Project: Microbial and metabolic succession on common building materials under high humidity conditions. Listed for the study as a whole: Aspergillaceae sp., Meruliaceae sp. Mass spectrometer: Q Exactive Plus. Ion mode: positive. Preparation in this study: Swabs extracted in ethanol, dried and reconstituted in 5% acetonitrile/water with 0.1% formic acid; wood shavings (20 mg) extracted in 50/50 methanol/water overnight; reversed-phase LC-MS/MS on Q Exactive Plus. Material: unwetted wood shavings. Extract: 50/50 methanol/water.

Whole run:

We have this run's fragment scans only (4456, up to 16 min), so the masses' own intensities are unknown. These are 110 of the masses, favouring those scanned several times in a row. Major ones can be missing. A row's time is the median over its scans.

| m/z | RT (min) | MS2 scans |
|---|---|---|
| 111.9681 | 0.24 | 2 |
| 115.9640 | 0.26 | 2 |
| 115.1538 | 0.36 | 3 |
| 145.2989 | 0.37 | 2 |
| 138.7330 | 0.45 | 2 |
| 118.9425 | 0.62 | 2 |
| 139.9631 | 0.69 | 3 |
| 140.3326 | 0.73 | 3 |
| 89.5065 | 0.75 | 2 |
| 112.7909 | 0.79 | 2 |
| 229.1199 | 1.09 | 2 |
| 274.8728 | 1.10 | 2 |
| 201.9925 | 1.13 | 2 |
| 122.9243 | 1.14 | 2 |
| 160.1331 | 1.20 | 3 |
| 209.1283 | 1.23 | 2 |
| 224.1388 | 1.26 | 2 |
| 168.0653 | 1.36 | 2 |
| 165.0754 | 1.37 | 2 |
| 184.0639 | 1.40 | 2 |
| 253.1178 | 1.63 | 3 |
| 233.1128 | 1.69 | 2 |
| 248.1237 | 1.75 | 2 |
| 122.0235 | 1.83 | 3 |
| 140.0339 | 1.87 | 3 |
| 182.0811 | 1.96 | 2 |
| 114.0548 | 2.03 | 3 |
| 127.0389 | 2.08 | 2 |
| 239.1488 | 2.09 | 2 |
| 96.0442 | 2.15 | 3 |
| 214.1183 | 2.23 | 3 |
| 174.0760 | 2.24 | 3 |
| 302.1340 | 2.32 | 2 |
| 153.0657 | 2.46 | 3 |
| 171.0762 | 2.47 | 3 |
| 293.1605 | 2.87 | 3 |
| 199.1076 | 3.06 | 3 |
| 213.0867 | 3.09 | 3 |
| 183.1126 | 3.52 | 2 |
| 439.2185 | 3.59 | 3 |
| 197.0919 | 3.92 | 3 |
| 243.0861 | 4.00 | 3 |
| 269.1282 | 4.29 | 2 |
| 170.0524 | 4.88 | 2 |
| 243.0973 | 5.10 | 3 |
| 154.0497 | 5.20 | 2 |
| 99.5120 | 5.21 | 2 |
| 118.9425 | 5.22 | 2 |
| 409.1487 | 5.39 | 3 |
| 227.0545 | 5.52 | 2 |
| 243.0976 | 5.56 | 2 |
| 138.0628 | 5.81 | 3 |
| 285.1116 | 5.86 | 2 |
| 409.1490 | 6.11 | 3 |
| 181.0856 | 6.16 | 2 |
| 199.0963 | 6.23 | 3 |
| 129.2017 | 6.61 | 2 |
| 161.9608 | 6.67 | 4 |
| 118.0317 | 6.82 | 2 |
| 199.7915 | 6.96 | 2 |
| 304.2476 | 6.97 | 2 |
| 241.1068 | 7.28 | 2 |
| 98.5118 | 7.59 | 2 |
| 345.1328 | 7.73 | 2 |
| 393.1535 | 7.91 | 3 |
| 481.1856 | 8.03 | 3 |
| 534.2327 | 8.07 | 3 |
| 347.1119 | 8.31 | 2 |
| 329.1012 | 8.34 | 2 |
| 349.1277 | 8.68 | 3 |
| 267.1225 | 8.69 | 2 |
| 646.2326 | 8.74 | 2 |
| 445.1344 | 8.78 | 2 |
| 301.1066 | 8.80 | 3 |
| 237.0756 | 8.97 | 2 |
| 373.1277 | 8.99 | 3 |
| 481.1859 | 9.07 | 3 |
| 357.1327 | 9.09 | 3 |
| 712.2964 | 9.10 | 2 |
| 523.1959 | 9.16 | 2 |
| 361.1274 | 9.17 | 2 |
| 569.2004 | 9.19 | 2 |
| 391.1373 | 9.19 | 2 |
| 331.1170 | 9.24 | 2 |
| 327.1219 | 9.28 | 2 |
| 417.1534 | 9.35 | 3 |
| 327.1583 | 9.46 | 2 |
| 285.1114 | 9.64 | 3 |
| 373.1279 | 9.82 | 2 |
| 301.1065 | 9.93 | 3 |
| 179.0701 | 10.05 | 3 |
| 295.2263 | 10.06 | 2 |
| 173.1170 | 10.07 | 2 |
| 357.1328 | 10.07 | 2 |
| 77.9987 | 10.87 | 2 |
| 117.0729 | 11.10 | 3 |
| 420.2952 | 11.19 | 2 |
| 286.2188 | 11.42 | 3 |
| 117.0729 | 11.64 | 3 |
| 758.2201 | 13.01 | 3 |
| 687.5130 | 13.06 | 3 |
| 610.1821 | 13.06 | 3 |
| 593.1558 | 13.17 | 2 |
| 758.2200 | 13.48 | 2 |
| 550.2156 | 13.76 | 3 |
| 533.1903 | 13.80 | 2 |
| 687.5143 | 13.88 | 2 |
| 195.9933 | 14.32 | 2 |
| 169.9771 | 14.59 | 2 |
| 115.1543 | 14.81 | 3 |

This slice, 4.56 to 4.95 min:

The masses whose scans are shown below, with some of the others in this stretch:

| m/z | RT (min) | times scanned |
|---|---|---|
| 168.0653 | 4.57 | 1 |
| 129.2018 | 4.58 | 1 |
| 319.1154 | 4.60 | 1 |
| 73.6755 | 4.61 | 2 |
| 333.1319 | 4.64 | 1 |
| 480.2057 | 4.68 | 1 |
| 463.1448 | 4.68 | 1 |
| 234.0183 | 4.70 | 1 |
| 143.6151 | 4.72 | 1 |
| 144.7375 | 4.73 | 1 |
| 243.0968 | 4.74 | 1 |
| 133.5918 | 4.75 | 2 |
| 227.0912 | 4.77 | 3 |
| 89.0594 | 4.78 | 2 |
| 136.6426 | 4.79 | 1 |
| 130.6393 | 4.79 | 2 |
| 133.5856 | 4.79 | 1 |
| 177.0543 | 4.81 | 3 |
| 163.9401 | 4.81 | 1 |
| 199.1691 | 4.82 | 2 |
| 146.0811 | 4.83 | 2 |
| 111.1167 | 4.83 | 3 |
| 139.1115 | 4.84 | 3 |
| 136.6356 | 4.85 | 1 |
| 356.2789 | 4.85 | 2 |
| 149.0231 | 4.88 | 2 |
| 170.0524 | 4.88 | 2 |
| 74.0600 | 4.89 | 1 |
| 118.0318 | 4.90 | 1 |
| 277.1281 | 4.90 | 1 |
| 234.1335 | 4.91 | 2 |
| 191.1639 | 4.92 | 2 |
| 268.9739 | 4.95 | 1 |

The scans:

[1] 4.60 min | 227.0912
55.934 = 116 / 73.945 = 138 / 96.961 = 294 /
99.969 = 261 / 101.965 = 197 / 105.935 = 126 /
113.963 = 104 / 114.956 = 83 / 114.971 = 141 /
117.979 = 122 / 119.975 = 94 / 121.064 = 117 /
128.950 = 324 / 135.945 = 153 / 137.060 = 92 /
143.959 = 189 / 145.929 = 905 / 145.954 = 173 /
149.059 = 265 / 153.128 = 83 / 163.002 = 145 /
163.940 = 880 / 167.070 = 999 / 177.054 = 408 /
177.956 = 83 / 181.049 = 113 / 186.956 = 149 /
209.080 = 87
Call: Ion C11H15O5+, likely [M+H]+ of C11H14O5; structure open. Some main peaks are unassigned, so the spectrum may be mixed.

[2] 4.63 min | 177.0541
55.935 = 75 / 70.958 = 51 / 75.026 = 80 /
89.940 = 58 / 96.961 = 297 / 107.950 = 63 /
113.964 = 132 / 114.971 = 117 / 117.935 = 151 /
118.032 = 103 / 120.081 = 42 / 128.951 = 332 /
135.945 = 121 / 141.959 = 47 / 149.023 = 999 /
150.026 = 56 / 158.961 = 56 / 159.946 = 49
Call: [M+H-H2O]+ of C10H10O4; best candidate, uncertain: Monoethyl phthalate, CCOC(=O)c1ccccc1C(=O)O. Some main peaks are unassigned, so the spectrum may be mixed.

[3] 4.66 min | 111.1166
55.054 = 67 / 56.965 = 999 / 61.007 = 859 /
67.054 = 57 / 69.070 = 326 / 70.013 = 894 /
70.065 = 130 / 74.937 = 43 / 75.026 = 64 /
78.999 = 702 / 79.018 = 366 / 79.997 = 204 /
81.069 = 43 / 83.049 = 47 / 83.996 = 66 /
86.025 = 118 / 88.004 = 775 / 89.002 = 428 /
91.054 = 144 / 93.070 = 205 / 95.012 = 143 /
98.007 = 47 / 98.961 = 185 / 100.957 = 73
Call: Precursor loses C3H6 to 69.070. Fragments with one fitting formula: 69.070 C5H9+, 67.054 C5H7+, 55.054 C4H7+.

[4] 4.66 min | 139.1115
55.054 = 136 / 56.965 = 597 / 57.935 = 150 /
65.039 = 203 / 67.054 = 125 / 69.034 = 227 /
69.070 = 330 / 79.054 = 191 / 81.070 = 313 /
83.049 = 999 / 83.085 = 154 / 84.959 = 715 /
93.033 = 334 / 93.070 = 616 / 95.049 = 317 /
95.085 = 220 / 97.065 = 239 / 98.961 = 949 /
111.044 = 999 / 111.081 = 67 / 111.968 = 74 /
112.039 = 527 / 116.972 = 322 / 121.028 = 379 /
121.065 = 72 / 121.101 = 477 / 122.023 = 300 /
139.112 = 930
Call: Ion formula C9H15O+; adduct and structure open.

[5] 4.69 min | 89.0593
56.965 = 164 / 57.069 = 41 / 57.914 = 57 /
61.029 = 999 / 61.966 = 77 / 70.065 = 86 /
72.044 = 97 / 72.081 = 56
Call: Tentatively Ethyl acetate, CCOC(C)=O or a related isomer (C4H8O2, [M+H]+).
Candidates for C4H8O2 [M+H]+, with the chance of each: Ethyl acetate, CCOC(C)=O (0.42); not listed (0.58)
Peaks: 61.029 C2H5O2+ loss of C2H4

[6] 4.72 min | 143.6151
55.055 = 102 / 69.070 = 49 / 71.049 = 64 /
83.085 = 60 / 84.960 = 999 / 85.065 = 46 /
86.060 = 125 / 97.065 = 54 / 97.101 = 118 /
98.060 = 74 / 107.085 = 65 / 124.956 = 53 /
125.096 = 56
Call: No annotation.

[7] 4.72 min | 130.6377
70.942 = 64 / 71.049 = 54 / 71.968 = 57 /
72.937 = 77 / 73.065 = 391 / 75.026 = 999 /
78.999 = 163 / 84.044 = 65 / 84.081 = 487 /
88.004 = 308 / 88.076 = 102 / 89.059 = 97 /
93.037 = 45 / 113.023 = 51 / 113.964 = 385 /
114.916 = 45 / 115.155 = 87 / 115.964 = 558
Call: No annotation.

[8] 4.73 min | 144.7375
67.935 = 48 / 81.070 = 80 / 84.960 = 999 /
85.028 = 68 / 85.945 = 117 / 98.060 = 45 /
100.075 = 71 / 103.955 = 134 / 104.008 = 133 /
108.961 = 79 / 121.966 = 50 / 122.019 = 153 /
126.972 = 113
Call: No confident match or formula.

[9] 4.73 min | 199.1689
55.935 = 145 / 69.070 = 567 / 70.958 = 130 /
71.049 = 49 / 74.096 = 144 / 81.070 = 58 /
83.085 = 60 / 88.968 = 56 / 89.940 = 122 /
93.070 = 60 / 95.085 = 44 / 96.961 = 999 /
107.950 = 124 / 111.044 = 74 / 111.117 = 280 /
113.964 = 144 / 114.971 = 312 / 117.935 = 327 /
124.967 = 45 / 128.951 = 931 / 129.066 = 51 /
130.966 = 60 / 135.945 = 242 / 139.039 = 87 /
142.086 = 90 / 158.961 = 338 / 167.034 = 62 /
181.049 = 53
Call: Ion C12H23O2+, likely [M+H]+ of C12H22O2; structure open. Some main peaks are unassigned, so the spectrum may be mixed.

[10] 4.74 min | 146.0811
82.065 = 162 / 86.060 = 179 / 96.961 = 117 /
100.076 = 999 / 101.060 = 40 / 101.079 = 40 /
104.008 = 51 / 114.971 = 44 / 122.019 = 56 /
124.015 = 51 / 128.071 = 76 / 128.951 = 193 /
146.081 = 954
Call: Ion C6H12NO3+, likely [M+H]+ of C6H11NO3; structure open. Likely class: Carboxylic acids and derivatives.
Candidates for C6H11NO3 [M+H]+, with the chance of each: CN1CC(O)CC1C(=O)O (0.07); O=C(O)C1CCC(O)CN1 (0.06); not listed (0.87)
Peaks: 146.081 C6H12NO3+ precursor; 128.071 C6H10NO2+ loss of H2O; 101.060 C5H9O2+ loss of CH3NO; 100.076 C5H10NO+ loss of CH2O2; 86.060 C4H8NO+ loss of C2H4O2; 82.065 C5H8N+ loss of CH2O2 + H2O

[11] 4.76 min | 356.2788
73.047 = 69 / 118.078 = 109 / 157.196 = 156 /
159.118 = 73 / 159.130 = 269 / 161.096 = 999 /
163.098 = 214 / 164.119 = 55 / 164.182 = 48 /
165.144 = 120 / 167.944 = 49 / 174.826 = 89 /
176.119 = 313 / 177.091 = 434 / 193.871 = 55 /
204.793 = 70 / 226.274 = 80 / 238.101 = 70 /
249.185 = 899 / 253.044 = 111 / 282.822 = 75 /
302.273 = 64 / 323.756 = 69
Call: Tentative composition C20H38NO4+.
Candidates for C20H34O4 [M+NH4]+, with the chance of each: 1,4-bis(2-tert-butylperoxypropan-2-yl)benzene, CC(C)(C)OOC(C)(C)c1ccc(C(C)(C)OOC(C)(C)C)cc1 (0.26); not listed (0.74)
Peaks: 177.091 C11H13O2+; 176.119 C12H16O+•; 161.096 C11H13O+; 157.196 C11H25+; 118.078 C9H10+•

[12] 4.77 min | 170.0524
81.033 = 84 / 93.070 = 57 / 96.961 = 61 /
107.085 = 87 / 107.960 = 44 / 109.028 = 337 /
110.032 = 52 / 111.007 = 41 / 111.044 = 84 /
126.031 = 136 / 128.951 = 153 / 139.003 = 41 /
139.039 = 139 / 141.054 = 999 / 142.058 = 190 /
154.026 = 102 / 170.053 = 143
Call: Ion C8H9O4+, likely [M+H]+ of C8H8O4; structure open. The selected precursor is its M+1 isotope peak.

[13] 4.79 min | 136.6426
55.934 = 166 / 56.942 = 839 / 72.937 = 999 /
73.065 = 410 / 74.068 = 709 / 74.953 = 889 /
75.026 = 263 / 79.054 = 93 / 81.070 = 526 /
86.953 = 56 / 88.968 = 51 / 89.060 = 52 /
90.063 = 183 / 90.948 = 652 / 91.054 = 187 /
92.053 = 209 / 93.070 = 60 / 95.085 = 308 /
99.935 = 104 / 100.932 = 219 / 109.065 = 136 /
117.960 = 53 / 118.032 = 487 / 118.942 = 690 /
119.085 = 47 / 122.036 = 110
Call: Unknown.

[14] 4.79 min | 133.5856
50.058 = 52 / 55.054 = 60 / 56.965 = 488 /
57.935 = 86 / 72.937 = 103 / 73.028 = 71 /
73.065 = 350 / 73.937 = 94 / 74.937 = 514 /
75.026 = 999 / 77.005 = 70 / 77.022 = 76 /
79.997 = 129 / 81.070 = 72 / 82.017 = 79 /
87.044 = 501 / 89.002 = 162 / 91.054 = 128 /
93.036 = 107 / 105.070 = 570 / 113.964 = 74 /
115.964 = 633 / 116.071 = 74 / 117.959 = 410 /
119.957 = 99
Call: Unassigned.

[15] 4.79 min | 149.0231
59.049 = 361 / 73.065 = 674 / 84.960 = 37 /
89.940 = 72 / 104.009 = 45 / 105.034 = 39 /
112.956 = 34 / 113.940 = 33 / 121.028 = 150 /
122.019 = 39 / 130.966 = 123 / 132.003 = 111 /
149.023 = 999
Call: Tentative composition C8H5O3+. May be an in-source fragment. Some main peaks are unassigned, so the spectrum may be mixed.

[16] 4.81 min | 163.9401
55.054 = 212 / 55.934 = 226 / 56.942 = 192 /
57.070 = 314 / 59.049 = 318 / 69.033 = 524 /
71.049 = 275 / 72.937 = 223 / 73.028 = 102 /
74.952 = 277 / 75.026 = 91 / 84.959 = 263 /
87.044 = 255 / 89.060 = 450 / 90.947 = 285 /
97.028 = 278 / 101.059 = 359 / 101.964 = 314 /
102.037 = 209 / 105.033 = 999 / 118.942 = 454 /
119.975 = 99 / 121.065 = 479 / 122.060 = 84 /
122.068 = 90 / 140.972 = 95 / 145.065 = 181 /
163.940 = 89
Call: Likely inorganic or metal-containing ion. This scan alone may not settle the call.

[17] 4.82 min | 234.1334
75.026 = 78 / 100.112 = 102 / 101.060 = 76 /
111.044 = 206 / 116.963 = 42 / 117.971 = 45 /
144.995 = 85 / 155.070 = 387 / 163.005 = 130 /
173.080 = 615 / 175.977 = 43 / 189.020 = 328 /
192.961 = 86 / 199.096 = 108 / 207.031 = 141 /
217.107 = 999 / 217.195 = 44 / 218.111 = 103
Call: [M+NH4]+ of C10H16O5; best candidate, uncertain: Lactone G (AA-DEG), O=C1CCCCC(=O)OCCOCCO1.
Candidates for C10H16O5 [M+NH4]+, with the chance of each: Lactone G (AA-DEG), O=C1CCCCC(=O)OCCOCCO1 (0.53); not listed (0.47)
Peaks: 217.107 C10H17O5+ loss of NH3; 199.096 C10H15O4+ loss of H2O + NH3; 173.080 C8H13O4+ loss of C2H7NO; 155.070 C8H11O3+; 111.044 C6H7O2+; 101.060 C5H9O2+

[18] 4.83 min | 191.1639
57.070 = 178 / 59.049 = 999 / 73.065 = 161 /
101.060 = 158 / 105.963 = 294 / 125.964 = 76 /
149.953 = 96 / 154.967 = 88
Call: Ion C10H23O3+, likely [M+H]+ of C10H22O3; structure open. Likely class: Organooxygen compounds.
Candidates for C10H22O3 [M+H]+, with the chance of each: 1-(1-butoxypropan-2-yloxy)propan-2-ol, CCCCOCC(C)OCC(C)O (0.18); 2-(2-butoxypropoxy)propan-1-ol, CCCCOC(C)COC(C)CO (0.05); not listed (0.77)
Peaks: 101.060 C5H9O2+; 73.065 C4H9O+; 59.049 C3H7O+; 57.070 C4H9+

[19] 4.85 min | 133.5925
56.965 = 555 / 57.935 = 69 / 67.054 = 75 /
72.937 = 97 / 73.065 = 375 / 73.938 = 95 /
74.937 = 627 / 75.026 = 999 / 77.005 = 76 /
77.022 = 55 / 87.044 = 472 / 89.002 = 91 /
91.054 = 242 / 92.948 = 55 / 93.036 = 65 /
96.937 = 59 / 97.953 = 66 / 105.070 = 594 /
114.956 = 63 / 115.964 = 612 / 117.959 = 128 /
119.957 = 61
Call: Not annotated.

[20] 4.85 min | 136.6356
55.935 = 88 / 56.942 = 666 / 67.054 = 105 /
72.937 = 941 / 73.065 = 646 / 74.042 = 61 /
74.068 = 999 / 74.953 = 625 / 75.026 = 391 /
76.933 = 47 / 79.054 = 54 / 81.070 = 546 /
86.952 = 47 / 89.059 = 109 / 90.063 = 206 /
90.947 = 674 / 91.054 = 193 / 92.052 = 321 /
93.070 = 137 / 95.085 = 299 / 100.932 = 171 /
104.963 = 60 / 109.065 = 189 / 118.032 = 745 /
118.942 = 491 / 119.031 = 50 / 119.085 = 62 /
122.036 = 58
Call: Unassigned.

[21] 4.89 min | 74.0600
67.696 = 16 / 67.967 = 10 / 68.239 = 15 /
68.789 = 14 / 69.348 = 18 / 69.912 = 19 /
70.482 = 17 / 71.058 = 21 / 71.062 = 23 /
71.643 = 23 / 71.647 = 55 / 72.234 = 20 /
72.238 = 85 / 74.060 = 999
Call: Tentative composition C3H8NO+.

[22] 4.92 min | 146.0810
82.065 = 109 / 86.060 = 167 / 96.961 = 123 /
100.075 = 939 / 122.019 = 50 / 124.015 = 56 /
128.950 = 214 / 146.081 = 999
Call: Ion C6H12NO3+, likely [M+H]+ of C6H11NO3; structure open.
Candidates for C6H11NO3 [M+H]+, with the chance of each: CN1CC(O)CC1C(=O)O (0.07); O=C(O)C1CCC(O)CN1 (0.06); not listed (0.87)
Peaks: 146.081 C6H12NO3+ precursor; 100.075 C5H10NO+ loss of CH2O2; 86.060 C4H8NO+ loss of C2H4O2; 82.065 C5H8N+ loss of CH2O2 + H2O

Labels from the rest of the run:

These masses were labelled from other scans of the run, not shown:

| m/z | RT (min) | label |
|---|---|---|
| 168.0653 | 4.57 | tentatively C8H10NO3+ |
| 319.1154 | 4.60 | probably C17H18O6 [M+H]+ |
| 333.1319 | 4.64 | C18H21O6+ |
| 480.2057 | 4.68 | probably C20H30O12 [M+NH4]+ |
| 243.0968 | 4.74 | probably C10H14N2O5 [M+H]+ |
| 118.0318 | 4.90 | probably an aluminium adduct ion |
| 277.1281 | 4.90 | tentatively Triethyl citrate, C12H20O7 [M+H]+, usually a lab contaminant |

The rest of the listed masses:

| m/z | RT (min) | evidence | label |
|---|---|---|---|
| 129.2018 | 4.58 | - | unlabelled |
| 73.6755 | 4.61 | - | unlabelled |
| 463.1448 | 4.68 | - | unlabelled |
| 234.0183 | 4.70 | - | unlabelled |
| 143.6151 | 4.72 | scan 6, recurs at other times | unlabelled (perhaps background, or a peak's tail) |
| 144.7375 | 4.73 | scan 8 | unlabelled |
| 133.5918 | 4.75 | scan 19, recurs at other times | unlabelled (perhaps background, or a peak's tail) |
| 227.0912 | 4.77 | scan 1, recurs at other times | probably C11H14O5 [M+H]+ (the spectrum may be mixed) (perhaps background, or a peak's tail) |
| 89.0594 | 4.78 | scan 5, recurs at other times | tentatively Ethyl acetate or an isomer, C4H8O2 [M+H]+, usually a lab contaminant (perhaps background, or a peak's tail) |
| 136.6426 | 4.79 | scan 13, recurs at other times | unlabelled (perhaps background, or a peak's tail) |
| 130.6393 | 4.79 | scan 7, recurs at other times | unlabelled (perhaps background, or a peak's tail) |
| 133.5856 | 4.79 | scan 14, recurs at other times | unlabelled (perhaps background, or a peak's tail) |
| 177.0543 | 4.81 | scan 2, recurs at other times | tentatively Monoethyl phthalate, C10H10O4 [M+H-H2O]+ (the spectrum may be mixed), usually a lab contaminant (perhaps background, or a peak's tail) |
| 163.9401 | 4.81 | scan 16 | probably an inorganic or metal-containing ion |
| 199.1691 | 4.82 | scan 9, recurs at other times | probably C12H22O2 [M+H]+ (the spectrum may be mixed) (perhaps background, or a peak's tail) |
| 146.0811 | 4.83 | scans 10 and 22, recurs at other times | probably C6H11NO3 [M+H]+ (perhaps background, or a peak's tail) |
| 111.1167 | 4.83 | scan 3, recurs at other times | unlabelled (perhaps background, or a peak's tail) |
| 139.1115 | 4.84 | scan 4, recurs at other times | probably C9H15O+ (perhaps background, or a peak's tail) |
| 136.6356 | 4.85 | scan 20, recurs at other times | unlabelled (perhaps background, or a peak's tail) |
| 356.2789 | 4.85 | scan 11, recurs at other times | tentatively C20H38NO4+ (perhaps background, or a peak's tail) |
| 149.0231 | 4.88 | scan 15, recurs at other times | tentatively C8H5O3+ (the spectrum may be mixed) (perhaps background, or a peak's tail) |
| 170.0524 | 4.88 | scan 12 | perhaps an isotope peak of C8H9O4+ |
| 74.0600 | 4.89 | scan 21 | tentatively C3H8NO+ |
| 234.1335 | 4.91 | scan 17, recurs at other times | tentatively Lactone G (AA-DEG), C10H16O5 [M+NH4]+, usually a lab contaminant (perhaps background, or a peak's tail) |
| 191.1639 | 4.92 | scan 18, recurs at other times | probably C10H22O3 [M+H]+ (perhaps background, or a peak's tail) |
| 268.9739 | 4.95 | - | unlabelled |